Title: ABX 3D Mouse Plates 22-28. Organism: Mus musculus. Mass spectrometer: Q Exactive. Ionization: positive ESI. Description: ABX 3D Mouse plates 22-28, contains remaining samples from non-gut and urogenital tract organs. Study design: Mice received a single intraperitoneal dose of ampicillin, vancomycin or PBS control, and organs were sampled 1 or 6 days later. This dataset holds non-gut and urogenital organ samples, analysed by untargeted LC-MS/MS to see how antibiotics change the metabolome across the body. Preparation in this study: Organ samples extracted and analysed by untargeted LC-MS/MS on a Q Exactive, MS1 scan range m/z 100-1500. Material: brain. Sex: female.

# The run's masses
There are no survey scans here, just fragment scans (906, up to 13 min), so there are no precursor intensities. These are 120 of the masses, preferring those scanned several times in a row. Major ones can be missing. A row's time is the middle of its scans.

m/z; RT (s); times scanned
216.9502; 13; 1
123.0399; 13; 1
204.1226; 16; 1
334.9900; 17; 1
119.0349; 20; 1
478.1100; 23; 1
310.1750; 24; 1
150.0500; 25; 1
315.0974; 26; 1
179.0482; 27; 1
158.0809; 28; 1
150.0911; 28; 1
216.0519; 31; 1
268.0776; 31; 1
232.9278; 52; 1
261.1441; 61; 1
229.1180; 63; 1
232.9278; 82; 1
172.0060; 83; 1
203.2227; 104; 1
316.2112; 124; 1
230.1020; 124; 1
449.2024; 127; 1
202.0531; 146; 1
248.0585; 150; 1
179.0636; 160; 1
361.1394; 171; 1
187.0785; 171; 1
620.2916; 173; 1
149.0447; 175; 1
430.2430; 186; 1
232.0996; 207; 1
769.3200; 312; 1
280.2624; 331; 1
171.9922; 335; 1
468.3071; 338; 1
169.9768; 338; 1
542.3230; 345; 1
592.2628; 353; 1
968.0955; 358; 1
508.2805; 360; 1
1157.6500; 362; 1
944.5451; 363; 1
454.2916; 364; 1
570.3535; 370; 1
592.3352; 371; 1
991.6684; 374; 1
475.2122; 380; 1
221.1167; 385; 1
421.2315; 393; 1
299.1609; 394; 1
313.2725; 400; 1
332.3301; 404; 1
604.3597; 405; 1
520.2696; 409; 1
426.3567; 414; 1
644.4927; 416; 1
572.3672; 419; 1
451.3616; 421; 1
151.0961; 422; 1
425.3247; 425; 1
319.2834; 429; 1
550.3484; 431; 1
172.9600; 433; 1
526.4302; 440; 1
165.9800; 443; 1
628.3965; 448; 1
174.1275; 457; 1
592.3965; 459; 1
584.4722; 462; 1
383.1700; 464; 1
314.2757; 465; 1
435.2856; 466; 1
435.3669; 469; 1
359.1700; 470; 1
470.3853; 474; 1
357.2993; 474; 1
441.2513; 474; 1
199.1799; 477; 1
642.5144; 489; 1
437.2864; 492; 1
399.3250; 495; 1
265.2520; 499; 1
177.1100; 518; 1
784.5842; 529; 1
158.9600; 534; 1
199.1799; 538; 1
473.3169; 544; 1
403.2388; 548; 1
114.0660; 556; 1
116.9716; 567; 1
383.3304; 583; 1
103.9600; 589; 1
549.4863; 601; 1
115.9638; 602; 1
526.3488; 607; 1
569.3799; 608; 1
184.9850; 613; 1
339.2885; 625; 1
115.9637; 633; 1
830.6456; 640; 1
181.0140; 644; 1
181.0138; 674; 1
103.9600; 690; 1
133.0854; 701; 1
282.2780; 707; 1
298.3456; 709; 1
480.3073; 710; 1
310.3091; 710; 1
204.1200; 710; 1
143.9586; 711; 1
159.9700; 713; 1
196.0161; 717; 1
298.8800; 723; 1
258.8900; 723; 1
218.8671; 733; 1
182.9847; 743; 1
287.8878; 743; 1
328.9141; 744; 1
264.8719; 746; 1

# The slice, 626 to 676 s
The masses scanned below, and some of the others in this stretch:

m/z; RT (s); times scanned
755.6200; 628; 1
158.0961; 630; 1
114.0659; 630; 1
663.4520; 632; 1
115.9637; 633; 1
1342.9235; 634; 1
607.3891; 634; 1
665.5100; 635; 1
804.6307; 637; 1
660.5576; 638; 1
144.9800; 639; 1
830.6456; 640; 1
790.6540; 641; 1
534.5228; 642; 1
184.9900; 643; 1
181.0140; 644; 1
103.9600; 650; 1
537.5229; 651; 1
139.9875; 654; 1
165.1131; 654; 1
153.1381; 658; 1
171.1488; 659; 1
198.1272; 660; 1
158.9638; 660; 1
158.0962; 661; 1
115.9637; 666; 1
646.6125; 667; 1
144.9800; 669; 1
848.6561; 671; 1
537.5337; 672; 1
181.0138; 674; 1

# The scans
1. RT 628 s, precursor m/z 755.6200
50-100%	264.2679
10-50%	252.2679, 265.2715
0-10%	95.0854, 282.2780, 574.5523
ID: Tentatively the lipid HexCer 38:2;O2 (C44H83NO8, [M+H]+). The selected precursor is its M+1 isotope peak.

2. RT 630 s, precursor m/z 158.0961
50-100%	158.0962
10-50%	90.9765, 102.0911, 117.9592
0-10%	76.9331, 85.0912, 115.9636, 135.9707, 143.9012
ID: Likely inorganic or metal-containing ion. This scan alone may not settle the call.

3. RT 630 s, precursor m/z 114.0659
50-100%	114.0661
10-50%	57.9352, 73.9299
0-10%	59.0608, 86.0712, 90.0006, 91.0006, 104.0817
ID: Likely formula C4H7N3O ([M+H]+, ion C4H8N3O+).

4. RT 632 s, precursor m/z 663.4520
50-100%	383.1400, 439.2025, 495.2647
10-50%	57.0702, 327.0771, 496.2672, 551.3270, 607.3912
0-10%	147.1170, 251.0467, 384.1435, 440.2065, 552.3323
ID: The ion is C42H64O4P+. Likely class: Organic phosphoric acids and derivatives.
Peak formulas, by exact mass:
57.0702 C4H9+
147.1170 C11H15+
327.0771 C18H16O4P+
383.1400 C22H24O4P+
439.2025 C26H32O4P+
495.2647 C30H40O4P+
551.3270 C34H48O4P+
607.3912 C38H56O4P+

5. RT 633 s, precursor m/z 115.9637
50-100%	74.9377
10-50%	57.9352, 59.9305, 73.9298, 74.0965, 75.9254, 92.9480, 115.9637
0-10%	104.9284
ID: Likely inorganic or metal-containing ion.

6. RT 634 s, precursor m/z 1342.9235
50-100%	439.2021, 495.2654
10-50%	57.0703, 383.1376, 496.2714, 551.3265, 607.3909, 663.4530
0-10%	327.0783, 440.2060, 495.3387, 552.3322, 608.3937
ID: Likely Tris(2,4-di-tert-butylphenyl)phosphate, CC(C)(C)c1ccc(OP(=O)(Oc2ccc(C(C)(C)C)cc2C(C)(C)C)Oc2ccc(C(C)(C)C)cc2C(C)(C)C)c(C(C)(C)C)c1 (C42H63O4P, [2M+NH4]+). Likely class: Organic phosphoric acids and derivatives. This ion alone may not settle the call.
Peak formulas, by exact mass:
57.0703 C4H9+
327.0783 C18H16O4P+
383.1376 C15H29O7P2+
439.2021 C26H32O4P+
495.2654 C30H40O4P+

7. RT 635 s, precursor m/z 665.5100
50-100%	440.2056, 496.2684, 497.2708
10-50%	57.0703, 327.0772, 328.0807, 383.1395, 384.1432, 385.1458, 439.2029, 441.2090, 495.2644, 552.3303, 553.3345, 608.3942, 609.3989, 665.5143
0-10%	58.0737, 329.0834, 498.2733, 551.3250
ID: Ion formula probably C41H70NaO5+. This scan alone may not settle the call. Much of the strong signal is not assigned to this ion.

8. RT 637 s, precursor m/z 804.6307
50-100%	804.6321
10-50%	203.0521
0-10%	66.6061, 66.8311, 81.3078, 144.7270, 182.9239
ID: Tentatively the lipid HexCer 40:2;O2 (C46H87NO8, [M+Na]+). This scan alone may not settle the call.
Peak formulas, by exact mass:
203.0521 C6H12NaO6+
804.6321 precursor

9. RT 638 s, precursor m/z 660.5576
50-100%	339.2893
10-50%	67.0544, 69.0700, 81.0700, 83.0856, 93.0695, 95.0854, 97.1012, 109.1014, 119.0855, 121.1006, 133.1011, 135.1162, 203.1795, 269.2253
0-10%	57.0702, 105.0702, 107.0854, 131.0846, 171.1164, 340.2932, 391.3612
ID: Likely formula C41H70O5 ([M+NH4]+, ion C41H74NO5+). Likely class: Glycerolipids.
Peak formulas, by exact mass:
57.0702 C4H9+
67.0544 C5H7+
69.0700 C5H9+
81.0700 C6H9+
83.0856 C6H11+
93.0695 C7H9+
95.0854 C7H11+
97.1012 C7H13+
105.0702 C8H9+
107.0854 C8H11+
109.1014 C8H13+
119.0855 C9H11+
121.1006 C9H13+
131.0846 C10H11+
133.1011 C10H13+
135.1162 C10H15+
171.1164 C13H15+
203.1795 C15H23+
269.2253 C20H29+
339.2893 C21H39O3+

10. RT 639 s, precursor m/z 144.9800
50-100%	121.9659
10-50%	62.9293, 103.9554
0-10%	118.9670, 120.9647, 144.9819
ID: Likely inorganic or metal-containing ion.

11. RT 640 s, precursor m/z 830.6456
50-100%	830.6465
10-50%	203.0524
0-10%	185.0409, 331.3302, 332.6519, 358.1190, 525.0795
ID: Tentatively the lipid HexCer 42:3;O2 (C48H89NO8, [M+Na]+).
Peak formulas, by exact mass:
185.0409 C6H10NaO5+
203.0524 C6H12NaO6+
830.6465 precursor

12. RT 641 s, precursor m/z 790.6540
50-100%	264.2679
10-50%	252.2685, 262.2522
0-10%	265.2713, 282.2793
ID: Tentatively the lipid HexCer 42:3;O2 (C48H89NO8, [M+H-H2O]+).
Peak formulas, by exact mass:
252.2685 C17H34N+
262.2522 C18H32N+
264.2679 C18H34N+

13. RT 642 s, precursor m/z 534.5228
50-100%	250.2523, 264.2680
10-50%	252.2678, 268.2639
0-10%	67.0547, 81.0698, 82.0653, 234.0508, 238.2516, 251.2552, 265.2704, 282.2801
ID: Lipid: Cer 35:1;O2 (C35H69NO3, [M+H-H2O]+).
Peak formulas, by exact mass:
67.0547 C5H7+
82.0653 C5H8N+
238.2516 C16H32N+
250.2523 C17H32N+
252.2678 C17H34N+
264.2680 C18H34N+
268.2639 C17H34NO+

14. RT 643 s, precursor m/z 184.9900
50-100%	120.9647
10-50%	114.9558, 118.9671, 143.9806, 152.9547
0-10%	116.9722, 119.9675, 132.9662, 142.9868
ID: Likely inorganic or metal-containing ion.

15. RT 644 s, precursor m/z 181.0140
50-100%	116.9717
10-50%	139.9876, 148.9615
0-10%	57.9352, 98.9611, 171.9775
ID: Likely inorganic or metal-containing ion.

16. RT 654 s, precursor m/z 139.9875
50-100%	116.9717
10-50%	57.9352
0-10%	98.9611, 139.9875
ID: Likely inorganic or metal-containing ion.

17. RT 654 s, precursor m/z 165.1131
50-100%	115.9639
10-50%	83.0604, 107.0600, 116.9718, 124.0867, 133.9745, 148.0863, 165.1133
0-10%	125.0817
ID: Ion formula probably C8H13N4+. Much of the strong signal is not assigned to this ion.

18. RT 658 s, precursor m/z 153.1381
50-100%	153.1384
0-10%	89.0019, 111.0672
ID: Ion formula probably C9H17N2+. This scan alone may not settle the call.

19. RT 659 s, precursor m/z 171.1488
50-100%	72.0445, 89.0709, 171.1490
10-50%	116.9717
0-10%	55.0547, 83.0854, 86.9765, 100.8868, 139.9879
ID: [M+H]+ of C9H18N2O; best candidate, uncertain: 3-Cyclohexyl-1,1-dimethylurea, CN(C)C(=O)NC1CCCCC1.
Ranked candidates for C9H18N2O [M+H]+:
3-Cyclohexyl-1,1-dimethylurea, CN(C)C(=O)NC1CCCCC1, p=0.57
none of these, p=0.43
Peak formulas, by exact mass:
55.0547 C4H7+
72.0445 C3H6NO+
83.0854 C6H11+
89.0709 C3H9N2O+
171.1490 precursor

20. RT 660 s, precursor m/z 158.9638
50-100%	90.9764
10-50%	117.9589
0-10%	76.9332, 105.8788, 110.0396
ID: Likely salt cluster ion.

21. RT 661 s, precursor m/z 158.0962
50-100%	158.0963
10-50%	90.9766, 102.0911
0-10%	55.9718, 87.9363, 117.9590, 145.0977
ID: Likely inorganic or metal-containing ion. This scan alone may not settle the call.

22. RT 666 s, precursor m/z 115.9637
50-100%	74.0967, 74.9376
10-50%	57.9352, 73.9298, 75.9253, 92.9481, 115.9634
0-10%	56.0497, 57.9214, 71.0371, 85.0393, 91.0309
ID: Likely inorganic or metal-containing ion.

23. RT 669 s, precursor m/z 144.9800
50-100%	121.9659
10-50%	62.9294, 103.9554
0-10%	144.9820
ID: Likely inorganic or metal-containing ion. This scan alone may not settle the call.

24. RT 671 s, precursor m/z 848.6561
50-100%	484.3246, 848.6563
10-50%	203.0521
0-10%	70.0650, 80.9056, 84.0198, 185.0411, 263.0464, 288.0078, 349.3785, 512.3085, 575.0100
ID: Tentatively the lipid HexCer 42:2;O3 (C48H91NO9, [M+Na]+).
Peak formulas, by exact mass:
70.0650 C4H8N+
185.0411 C6H10NaO5+
203.0521 C6H12NaO6+
848.6563 precursor

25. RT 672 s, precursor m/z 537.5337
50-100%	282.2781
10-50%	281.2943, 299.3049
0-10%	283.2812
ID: [M+H]+ of C34H68N2O2; a weak lead is N-[2-(hexadecanoylamino)ethyl]hexadecanamide, CCCCCCCCCCCCCCCC(=O)NCCNC(=O)CCCCCCCCCCCCCCC or something close to it. Likely class: Fatty Acyls.
Peak formulas, by exact mass:
281.2943 C18H37N2+
282.2781 C18H36NO+
299.3049 C18H39N2O+

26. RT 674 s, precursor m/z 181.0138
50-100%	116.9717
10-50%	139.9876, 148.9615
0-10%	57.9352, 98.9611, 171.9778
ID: Likely inorganic or metal-containing ion.

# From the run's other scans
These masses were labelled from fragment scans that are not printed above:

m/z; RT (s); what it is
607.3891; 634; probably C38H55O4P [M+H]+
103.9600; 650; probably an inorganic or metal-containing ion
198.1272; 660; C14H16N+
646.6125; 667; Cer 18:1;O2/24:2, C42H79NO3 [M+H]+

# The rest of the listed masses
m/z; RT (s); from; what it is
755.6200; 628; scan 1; perhaps an isotope peak of C44H84NO8+
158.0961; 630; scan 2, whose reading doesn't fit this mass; no label
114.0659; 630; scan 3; probably C4H7N3O [M+H]+
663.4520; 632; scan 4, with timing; probably [M+H]+ of the molecule that gives 1342.9235 (likely Tris(2,4-di-tert-butylphenyl)phosphate), usually a lab contaminant
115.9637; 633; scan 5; probably an inorganic or metal-containing ion
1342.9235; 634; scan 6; likely Tris(2,4-di-tert-butylphenyl)phosphate, C42H63O4P [2M+NH4]+, usually a lab contaminant
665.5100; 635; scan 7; tentatively C41H70NaO5+ (the spectrum may be mixed)
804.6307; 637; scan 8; tentatively HexCer 40:2;O2, C46H87NO8 [M+Na]+
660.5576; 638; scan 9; probably C41H70O5 [M+NH4]+
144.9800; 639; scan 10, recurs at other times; probably an inorganic or metal-containing ion (perhaps background, or a peak's tail)
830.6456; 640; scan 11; tentatively HexCer 42:3;O2, C48H89NO8 [M+Na]+
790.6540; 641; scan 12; tentatively HexCer 42:3;O2, C48H89NO8 [M+H-H2O]+
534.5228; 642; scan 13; Cer 35:1;O2, C35H69NO3 [M+H-H2O]+
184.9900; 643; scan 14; probably an inorganic or metal-containing ion
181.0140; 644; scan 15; probably an inorganic or metal-containing ion
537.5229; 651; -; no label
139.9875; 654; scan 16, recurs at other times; probably an inorganic or metal-containing ion (perhaps background, or a peak's tail)
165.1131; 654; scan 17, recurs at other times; tentatively C8H13N4+ (the spectrum may be mixed) (perhaps background, or a peak's tail)
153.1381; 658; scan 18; tentatively C9H17N2+
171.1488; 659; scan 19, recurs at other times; tentatively 3-Cyclohexyl-1,1-dimethylurea, C9H18N2O [M+H]+ (perhaps background, or a peak's tail)
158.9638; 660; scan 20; probably a salt cluster ion
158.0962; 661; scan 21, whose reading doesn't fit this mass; no label
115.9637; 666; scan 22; probably an inorganic or metal-containing ion
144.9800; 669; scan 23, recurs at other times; probably an inorganic or metal-containing ion (perhaps background, or a peak's tail)
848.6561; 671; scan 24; tentatively HexCer 42:2;O3, C48H91NO9 [M+Na]+
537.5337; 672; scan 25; tentatively N-[2-(hexadecanoylamino)ethyl]hexadecanamide or an isomer, C34H68N2O2 [M+H]+, usually a lab contaminant
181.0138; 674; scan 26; probably an inorganic or metal-containing ion

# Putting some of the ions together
- At 634 s, 2 masses probably come from one molecule, likely Tris(2,4-di-tert-butylphenyl)phosphate (C42H63O4P), usually a lab contaminant: 1342.9235 [2M+NH4]+ and 663.4520 [M+H]+.